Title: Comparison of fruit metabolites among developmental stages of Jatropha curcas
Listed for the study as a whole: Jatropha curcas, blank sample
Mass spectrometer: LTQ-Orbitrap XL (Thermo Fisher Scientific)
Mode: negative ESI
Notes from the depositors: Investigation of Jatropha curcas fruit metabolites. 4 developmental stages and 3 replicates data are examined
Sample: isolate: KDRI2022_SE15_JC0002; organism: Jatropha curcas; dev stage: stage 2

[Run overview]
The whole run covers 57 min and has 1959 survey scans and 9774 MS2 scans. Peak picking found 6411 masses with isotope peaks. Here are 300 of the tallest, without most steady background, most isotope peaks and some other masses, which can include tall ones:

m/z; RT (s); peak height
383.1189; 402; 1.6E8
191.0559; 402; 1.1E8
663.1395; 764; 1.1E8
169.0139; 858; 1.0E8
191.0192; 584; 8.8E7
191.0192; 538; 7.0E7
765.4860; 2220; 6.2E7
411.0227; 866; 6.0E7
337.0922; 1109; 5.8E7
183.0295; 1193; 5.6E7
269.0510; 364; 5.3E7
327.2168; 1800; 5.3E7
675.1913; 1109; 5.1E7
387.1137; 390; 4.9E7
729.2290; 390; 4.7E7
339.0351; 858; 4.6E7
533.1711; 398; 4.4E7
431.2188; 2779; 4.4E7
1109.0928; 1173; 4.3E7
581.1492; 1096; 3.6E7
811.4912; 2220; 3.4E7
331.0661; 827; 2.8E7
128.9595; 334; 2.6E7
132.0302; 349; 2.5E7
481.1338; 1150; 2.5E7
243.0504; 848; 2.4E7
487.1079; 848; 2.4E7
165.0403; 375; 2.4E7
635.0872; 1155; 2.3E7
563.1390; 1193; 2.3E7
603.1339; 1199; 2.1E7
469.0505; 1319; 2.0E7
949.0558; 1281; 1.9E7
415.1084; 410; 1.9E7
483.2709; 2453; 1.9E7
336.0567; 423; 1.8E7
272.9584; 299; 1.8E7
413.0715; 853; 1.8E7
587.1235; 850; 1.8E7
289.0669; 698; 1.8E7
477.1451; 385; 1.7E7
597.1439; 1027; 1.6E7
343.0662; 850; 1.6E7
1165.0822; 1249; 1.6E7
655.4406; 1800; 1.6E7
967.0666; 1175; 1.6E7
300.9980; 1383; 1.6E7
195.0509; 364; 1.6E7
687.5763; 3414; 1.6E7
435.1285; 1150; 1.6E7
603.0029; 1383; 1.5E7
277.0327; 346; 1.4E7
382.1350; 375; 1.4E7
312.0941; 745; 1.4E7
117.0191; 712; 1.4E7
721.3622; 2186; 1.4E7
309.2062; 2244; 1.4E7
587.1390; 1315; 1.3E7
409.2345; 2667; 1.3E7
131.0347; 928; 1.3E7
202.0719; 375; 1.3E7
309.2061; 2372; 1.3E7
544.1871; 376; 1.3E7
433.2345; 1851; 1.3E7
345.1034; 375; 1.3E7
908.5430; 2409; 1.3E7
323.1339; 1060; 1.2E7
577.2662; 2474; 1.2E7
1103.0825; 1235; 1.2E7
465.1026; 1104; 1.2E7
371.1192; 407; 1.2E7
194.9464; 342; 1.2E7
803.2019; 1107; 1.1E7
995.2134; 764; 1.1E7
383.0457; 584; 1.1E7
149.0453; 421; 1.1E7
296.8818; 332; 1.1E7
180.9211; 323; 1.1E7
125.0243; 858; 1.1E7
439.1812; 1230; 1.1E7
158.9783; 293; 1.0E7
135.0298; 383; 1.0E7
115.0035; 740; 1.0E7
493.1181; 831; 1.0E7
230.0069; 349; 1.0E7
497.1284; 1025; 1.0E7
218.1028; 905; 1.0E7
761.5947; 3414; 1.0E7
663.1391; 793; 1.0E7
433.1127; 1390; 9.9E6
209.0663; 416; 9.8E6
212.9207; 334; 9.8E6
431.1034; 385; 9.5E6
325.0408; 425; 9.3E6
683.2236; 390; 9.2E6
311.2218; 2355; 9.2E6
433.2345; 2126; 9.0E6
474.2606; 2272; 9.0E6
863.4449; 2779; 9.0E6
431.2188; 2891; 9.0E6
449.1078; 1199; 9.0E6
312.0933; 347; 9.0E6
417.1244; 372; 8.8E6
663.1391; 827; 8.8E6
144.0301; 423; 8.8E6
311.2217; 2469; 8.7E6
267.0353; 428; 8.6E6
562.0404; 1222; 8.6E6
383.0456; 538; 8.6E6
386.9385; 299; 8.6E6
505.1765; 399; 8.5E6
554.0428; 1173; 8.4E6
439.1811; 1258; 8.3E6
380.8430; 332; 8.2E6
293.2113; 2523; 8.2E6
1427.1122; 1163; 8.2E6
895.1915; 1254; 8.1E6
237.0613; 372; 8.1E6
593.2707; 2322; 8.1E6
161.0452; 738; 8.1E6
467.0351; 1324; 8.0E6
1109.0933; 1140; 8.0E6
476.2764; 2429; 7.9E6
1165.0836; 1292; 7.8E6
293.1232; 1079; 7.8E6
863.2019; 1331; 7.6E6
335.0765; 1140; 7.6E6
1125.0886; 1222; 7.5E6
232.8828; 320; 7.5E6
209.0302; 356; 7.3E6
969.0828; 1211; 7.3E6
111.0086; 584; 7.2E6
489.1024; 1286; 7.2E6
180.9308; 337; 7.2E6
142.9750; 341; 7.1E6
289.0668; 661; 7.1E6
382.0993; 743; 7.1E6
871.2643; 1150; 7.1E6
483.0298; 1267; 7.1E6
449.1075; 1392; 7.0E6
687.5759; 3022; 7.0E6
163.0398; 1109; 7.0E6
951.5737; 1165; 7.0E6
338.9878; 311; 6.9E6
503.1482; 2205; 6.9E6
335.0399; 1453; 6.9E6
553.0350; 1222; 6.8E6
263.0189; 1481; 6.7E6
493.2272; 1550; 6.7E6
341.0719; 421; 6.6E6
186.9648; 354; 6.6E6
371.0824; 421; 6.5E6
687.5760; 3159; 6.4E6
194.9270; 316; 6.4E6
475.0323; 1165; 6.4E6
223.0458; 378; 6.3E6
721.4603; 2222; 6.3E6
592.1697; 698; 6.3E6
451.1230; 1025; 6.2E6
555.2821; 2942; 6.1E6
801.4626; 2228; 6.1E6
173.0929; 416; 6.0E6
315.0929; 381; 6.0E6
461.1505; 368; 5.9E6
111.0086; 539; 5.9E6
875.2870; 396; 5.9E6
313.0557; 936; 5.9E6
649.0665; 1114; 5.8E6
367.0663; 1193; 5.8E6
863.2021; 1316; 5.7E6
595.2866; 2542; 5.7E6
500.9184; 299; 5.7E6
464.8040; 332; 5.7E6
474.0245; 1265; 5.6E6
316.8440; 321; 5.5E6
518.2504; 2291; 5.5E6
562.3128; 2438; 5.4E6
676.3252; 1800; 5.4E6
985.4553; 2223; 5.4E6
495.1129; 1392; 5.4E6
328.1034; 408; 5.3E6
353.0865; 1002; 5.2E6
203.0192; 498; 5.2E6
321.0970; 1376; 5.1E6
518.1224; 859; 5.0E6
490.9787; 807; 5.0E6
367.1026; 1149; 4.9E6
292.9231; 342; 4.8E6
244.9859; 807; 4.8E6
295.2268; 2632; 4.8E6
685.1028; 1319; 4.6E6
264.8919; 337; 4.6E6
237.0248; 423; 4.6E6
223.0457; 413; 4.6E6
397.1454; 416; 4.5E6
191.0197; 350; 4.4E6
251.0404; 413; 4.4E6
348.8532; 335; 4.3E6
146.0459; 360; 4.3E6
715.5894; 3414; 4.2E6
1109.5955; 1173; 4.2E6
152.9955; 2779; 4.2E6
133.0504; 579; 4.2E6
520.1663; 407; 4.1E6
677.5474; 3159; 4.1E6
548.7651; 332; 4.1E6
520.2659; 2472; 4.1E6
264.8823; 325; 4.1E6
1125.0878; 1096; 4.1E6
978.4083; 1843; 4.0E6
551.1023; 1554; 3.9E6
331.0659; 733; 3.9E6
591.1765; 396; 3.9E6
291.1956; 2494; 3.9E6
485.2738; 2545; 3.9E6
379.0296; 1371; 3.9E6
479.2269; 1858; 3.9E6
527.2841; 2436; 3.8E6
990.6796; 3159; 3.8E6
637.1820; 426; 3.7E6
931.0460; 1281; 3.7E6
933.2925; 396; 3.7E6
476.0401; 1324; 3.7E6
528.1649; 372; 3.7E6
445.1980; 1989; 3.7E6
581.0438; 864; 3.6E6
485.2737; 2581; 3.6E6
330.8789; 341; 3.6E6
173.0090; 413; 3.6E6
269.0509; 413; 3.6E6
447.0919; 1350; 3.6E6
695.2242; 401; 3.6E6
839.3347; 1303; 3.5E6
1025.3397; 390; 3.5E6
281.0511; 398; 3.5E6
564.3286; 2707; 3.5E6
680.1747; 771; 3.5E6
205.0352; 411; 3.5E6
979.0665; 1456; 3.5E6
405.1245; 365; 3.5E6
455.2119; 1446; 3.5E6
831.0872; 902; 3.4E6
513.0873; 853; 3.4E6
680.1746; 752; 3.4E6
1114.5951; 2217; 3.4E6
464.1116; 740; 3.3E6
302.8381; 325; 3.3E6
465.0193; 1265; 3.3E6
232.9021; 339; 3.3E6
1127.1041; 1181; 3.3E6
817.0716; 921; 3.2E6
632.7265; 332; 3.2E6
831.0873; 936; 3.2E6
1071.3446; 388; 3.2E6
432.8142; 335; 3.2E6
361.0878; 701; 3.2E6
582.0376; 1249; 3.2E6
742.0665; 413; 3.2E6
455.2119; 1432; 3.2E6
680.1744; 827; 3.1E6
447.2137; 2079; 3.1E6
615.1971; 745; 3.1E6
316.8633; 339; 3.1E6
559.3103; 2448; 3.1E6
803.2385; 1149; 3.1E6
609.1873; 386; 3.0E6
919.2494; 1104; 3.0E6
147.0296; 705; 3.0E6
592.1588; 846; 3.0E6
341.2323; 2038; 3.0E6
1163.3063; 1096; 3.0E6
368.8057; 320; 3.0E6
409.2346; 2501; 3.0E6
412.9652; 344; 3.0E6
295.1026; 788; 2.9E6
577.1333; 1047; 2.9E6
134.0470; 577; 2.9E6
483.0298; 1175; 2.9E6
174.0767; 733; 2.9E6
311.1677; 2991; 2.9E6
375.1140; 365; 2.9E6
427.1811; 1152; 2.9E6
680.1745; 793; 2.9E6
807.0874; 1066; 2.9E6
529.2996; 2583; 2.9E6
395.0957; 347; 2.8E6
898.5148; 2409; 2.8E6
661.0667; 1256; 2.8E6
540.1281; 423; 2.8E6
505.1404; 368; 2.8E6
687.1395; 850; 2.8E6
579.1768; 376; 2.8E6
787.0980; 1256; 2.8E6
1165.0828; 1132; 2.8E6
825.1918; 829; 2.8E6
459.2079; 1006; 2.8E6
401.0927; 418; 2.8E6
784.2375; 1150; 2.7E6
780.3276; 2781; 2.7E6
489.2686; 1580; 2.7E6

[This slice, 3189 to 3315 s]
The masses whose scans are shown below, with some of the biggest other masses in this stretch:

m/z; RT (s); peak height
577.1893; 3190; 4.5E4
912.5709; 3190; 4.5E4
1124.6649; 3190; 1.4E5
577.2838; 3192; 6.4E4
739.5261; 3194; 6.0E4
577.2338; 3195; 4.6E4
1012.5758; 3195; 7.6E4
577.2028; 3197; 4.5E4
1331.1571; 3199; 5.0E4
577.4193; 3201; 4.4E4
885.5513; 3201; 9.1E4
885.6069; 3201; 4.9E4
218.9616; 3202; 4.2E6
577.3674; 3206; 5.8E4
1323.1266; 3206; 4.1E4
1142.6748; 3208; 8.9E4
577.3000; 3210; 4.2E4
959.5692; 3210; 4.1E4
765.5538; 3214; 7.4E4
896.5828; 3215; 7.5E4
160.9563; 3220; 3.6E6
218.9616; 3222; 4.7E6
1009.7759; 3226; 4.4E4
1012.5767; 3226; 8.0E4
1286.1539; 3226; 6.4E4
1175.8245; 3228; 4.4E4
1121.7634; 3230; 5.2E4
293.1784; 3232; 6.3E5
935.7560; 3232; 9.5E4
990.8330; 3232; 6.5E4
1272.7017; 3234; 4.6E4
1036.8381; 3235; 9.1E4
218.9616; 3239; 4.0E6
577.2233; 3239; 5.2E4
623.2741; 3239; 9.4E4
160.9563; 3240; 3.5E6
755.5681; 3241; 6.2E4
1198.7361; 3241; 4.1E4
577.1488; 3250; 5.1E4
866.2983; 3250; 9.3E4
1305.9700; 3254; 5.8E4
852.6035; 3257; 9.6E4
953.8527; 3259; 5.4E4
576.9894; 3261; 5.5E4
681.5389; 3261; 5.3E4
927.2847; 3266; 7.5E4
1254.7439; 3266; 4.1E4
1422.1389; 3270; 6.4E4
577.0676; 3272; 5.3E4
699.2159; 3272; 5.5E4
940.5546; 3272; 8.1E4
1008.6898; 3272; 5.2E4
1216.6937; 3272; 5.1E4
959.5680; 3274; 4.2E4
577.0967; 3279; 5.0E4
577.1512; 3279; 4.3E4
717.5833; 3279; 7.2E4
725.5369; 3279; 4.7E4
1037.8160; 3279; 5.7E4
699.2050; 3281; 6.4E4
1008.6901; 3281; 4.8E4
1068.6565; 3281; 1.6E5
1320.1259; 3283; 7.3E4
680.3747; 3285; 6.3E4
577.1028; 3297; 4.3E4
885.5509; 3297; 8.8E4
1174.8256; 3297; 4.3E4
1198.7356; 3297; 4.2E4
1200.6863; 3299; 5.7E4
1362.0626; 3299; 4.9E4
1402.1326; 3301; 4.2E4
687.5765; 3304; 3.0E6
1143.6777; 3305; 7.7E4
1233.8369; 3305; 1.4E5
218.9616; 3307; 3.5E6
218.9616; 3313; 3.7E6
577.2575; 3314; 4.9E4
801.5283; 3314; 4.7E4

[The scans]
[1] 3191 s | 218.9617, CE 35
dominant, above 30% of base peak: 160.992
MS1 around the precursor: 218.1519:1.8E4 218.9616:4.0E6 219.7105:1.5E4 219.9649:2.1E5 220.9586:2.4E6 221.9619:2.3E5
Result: Ion formula probably C8H5Cl2O3-. Some main peaks are unassigned, so the spectrum may be mixed.

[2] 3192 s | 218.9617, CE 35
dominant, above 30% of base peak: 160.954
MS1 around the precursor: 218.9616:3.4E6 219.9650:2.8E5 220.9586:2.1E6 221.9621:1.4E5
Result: Ion formula probably C8H5Cl2O3-. Some main peaks are unassigned, so the spectrum may be mixed.

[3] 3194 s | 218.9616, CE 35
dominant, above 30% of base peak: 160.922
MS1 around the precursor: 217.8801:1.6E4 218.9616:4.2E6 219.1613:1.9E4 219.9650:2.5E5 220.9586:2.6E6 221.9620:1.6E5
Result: Ion formula C8H5Cl2O3-; adduct and structure open. A better scan would help confirm this. Some main peaks are unassigned, so the spectrum may be mixed.

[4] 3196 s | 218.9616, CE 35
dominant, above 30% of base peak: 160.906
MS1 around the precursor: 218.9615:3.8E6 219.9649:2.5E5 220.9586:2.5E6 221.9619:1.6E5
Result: Ion formula probably C8H5Cl2O3-. A better scan would help confirm this. Some main peaks are unassigned, so the spectrum may be mixed.

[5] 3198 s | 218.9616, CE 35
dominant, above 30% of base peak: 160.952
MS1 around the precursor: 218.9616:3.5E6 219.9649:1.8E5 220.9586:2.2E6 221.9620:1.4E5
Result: Ion formula C8H5Cl2O3-; adduct and structure open. A better scan would help confirm this. Some main peaks are unassigned, so the spectrum may be mixed.

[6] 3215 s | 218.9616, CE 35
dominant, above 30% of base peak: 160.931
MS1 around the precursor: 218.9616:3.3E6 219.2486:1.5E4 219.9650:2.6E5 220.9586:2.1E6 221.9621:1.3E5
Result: Ion formula probably C8H5Cl2O3-. Some main peaks are unassigned, so the spectrum may be mixed.

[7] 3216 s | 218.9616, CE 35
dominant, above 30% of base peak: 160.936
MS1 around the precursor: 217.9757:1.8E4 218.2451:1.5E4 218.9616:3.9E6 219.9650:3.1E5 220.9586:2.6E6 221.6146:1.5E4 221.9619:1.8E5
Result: Ion formula probably C8H5Cl2O3-. A better scan would help confirm this. Some main peaks are unassigned, so the spectrum may be mixed.

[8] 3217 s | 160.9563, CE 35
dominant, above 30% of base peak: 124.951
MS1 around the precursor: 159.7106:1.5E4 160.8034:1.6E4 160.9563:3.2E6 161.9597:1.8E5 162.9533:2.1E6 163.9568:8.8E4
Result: Ion formula C6H3Cl2O-; adduct and structure open. Possibly formed in the source. Some main peaks are unassigned, so the spectrum may be mixed.

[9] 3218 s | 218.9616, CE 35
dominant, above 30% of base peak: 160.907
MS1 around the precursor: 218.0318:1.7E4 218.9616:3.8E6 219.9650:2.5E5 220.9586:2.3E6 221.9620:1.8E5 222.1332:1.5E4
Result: Ion formula C8H5Cl2O3-; adduct and structure open. A better scan would help confirm this. Some main peaks are unassigned, so the spectrum may be mixed.

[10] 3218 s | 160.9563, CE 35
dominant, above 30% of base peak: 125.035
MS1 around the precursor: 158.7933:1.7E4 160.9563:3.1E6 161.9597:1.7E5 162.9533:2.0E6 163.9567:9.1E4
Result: Ion formula probably C6H3Cl2O-. Possibly formed in the source. Some main peaks are unassigned, so the spectrum may be mixed.

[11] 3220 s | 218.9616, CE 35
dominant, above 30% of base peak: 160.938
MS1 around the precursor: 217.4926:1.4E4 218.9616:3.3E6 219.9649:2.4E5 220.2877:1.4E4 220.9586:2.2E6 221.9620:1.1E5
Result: Ion formula C8H5Cl2O3-; adduct and structure open. A better scan would help confirm this. Some main peaks are unassigned, so the spectrum may be mixed.

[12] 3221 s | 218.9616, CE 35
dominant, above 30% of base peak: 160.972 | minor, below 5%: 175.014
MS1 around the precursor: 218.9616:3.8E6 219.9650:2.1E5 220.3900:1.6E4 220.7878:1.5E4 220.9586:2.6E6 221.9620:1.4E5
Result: Ion formula probably C8H5Cl2O3-. A better scan would help confirm this. Some main peaks are unassigned, so the spectrum may be mixed.

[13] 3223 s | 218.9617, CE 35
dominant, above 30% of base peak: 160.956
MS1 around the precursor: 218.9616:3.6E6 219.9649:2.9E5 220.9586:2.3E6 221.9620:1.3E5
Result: Ion formula C8H5Cl2O3-; adduct and structure open. Class: Benzene and substituted derivatives.
Fragment ions:
m/z 160.956 C6H3Cl2O- (C2H2O2 lost)

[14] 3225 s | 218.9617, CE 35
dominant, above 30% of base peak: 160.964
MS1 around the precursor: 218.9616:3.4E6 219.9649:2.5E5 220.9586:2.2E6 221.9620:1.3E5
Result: Ion formula C8H5Cl2O3-; adduct and structure open. Some main peaks are unassigned, so the spectrum may be mixed.

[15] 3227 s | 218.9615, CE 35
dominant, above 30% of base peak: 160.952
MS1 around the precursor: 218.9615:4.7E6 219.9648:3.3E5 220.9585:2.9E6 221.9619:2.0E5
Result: Ion formula C8H5Cl2O3-; adduct and structure open. Some main peaks are unassigned, so the spectrum may be mixed.

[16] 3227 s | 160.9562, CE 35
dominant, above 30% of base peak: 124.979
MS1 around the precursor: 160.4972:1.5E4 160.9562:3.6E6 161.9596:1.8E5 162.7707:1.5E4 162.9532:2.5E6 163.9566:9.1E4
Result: Ion formula probably C6H3Cl2O-. A better scan would help confirm this.
Possible structures for C6H4Cl2O [M-H]- (probability):
2,5-Dichlorophenol, Oc1cc(Cl)ccc1Cl 21%
3,4-Dichlorophenol, Oc1ccc(Cl)c(Cl)c1 13%
3,5-Dichlorophenol, Oc1cc(Cl)cc(Cl)c1 7%
2,4-Dichlorophenol, Oc1ccc(Cl)cc1Cl 6%
not listed 53%

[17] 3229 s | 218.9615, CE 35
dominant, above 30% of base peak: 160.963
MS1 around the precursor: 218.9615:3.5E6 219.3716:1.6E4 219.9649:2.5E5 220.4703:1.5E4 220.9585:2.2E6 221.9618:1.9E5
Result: Ion formula probably C8H5Cl2O3-. Some main peaks are unassigned, so the spectrum may be mixed.

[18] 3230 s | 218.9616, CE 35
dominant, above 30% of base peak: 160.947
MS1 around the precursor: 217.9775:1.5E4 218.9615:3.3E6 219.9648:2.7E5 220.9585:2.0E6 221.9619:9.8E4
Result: Ion formula C8H5Cl2O3-; adduct and structure open. A better scan would help confirm this. Some main peaks are unassigned, so the spectrum may be mixed.

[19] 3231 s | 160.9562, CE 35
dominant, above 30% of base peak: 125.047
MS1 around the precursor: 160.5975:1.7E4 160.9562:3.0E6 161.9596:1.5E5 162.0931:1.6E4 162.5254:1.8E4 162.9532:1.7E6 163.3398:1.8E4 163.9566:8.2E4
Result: Ion formula probably C6H3Cl2O-. A better scan would help confirm this. Some main peaks are unassigned, so the spectrum may be mixed.

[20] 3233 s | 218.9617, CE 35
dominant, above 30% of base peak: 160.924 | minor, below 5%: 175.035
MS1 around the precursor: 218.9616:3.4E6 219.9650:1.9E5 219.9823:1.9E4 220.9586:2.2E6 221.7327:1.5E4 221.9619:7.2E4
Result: Ion formula C8H5Cl2O3-; adduct and structure open. A better scan would help confirm this. Some main peaks are unassigned, so the spectrum may be mixed.

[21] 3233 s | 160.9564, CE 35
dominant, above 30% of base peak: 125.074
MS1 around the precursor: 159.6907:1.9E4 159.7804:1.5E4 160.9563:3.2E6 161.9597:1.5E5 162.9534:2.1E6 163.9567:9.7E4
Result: Ion formula probably C6H3Cl2O-. A better scan would help confirm this. Some main peaks are unassigned, so the spectrum may be mixed.

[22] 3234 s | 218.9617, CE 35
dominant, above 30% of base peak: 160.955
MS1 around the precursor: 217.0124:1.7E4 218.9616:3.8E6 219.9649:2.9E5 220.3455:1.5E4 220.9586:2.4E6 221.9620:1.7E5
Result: Ion formula C8H5Cl2O3-; adduct and structure open. Some main peaks are unassigned, so the spectrum may be mixed.

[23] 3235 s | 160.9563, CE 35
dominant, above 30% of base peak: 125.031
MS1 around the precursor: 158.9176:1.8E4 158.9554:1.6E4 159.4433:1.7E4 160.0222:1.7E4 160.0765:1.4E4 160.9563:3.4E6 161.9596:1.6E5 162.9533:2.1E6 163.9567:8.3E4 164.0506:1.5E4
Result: Ion formula probably C6H3Cl2O-. A better scan would help confirm this. Some main peaks are unassigned, so the spectrum may be mixed.

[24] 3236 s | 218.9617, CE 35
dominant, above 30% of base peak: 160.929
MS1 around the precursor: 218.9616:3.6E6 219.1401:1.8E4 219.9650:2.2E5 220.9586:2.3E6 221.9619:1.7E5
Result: Ion formula C8H5Cl2O3-; adduct and structure open. A better scan would help confirm this. Some main peaks are unassigned, so the spectrum may be mixed.

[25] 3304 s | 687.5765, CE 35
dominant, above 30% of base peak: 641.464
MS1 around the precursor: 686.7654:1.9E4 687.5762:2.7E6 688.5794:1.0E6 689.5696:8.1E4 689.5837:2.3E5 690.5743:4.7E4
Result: Reads as inorganic or metal-containing ion. A better scan would help confirm this.

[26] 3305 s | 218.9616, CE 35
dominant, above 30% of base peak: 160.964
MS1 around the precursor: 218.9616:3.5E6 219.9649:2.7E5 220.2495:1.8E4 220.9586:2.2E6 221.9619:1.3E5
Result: Ion formula probably C8H5Cl2O3-. Some main peaks are unassigned, so the spectrum may be mixed.

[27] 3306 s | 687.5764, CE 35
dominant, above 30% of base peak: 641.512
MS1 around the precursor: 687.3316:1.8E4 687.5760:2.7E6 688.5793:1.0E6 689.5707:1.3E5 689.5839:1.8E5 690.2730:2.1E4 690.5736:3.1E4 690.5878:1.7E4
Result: Reads as inorganic or metal-containing ion. A better scan would help confirm this.

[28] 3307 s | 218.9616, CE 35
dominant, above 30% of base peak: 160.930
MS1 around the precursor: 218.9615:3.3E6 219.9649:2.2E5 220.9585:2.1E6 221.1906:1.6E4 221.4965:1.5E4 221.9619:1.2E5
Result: Ion formula probably C8H5Cl2O3-. Some main peaks are unassigned, so the spectrum may be mixed.

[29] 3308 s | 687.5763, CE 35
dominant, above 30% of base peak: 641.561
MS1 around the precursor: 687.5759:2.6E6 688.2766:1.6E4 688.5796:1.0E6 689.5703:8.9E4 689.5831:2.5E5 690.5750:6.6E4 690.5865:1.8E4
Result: Reads as inorganic or metal-containing ion. A better scan would help confirm this.

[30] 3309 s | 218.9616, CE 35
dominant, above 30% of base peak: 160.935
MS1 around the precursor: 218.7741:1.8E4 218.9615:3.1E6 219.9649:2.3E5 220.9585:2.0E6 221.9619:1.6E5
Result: Ion formula probably C8H5Cl2O3-. Some main peaks are unassigned, so the spectrum may be mixed.

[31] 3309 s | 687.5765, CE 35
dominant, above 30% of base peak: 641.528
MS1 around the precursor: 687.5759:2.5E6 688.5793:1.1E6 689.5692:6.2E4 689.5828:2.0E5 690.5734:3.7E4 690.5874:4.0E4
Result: Reads as inorganic or metal-containing ion. A better scan would help confirm this.

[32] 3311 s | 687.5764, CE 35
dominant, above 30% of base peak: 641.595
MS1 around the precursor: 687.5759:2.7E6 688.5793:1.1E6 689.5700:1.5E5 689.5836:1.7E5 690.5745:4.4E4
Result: Reads as inorganic or metal-containing ion.

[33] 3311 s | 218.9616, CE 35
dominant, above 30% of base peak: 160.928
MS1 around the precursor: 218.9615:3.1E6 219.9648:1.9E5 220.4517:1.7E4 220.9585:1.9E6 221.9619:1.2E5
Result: Ion formula probably C8H5Cl2O3-. Some main peaks are unassigned, so the spectrum may be mixed.

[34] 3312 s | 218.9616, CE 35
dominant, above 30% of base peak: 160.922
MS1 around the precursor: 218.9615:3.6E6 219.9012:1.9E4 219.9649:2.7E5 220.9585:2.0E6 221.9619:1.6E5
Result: Ion formula probably C8H5Cl2O3-. A better scan would help confirm this. Some main peaks are unassigned, so the spectrum may be mixed.

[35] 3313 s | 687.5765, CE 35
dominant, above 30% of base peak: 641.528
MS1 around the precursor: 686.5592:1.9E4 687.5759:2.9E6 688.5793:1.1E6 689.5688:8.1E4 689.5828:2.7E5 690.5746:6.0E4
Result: Reads as inorganic or metal-containing ion. A better scan would help confirm this.

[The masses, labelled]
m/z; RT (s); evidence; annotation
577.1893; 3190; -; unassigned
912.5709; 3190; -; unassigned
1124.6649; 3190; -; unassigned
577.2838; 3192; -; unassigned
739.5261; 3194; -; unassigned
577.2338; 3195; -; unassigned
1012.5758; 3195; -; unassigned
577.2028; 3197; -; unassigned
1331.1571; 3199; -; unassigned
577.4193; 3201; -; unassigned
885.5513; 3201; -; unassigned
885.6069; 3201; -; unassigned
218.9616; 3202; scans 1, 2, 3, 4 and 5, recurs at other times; tentatively C8H5Cl2O3- (the spectrum may be mixed) (perhaps background, or a peak's tail)
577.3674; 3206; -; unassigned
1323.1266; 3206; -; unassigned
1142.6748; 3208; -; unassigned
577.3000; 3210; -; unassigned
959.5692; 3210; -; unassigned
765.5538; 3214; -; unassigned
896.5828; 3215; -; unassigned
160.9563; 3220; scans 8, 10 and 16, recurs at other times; probably C6H3Cl2O- (the spectrum may be mixed) (perhaps background, or a peak's tail)
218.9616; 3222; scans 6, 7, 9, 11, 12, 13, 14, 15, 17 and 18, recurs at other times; tentatively C8H5Cl2O3- (the spectrum may be mixed) (perhaps background, or a peak's tail)
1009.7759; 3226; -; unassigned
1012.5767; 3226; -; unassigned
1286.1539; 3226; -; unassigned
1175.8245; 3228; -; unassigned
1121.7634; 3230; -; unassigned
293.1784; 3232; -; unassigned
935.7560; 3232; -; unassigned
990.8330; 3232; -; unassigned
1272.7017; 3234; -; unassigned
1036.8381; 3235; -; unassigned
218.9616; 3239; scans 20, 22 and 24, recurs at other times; probably C8H5Cl2O3- (the spectrum may be mixed) (perhaps background, or a peak's tail)
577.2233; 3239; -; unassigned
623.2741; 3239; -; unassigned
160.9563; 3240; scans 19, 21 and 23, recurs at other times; tentatively C6H3Cl2O- (the spectrum may be mixed) (perhaps background, or a peak's tail)
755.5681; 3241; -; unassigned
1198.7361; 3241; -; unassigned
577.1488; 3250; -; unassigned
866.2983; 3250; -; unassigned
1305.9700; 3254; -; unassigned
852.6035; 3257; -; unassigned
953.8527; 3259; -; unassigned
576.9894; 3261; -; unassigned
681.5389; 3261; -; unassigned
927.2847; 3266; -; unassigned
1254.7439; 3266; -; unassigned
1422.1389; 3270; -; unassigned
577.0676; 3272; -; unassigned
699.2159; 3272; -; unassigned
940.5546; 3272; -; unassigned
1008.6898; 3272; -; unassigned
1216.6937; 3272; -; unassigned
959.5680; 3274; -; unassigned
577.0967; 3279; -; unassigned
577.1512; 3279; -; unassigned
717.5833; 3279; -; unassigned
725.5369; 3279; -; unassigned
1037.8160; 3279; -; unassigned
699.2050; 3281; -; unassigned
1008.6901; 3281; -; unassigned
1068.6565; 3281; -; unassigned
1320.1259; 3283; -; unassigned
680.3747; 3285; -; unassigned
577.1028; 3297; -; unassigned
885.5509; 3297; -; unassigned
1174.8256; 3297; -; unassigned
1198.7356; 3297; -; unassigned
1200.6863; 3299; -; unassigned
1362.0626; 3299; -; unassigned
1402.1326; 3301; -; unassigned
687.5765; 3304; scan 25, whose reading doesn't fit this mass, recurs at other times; unassigned (perhaps background, or a peak's tail)
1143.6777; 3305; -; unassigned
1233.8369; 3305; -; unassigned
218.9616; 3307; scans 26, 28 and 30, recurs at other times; tentatively C8H5Cl2O3- (the spectrum may be mixed) (perhaps background, or a peak's tail)
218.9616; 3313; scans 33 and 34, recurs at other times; tentatively C8H5Cl2O3- (the spectrum may be mixed) (perhaps background, or a peak's tail)
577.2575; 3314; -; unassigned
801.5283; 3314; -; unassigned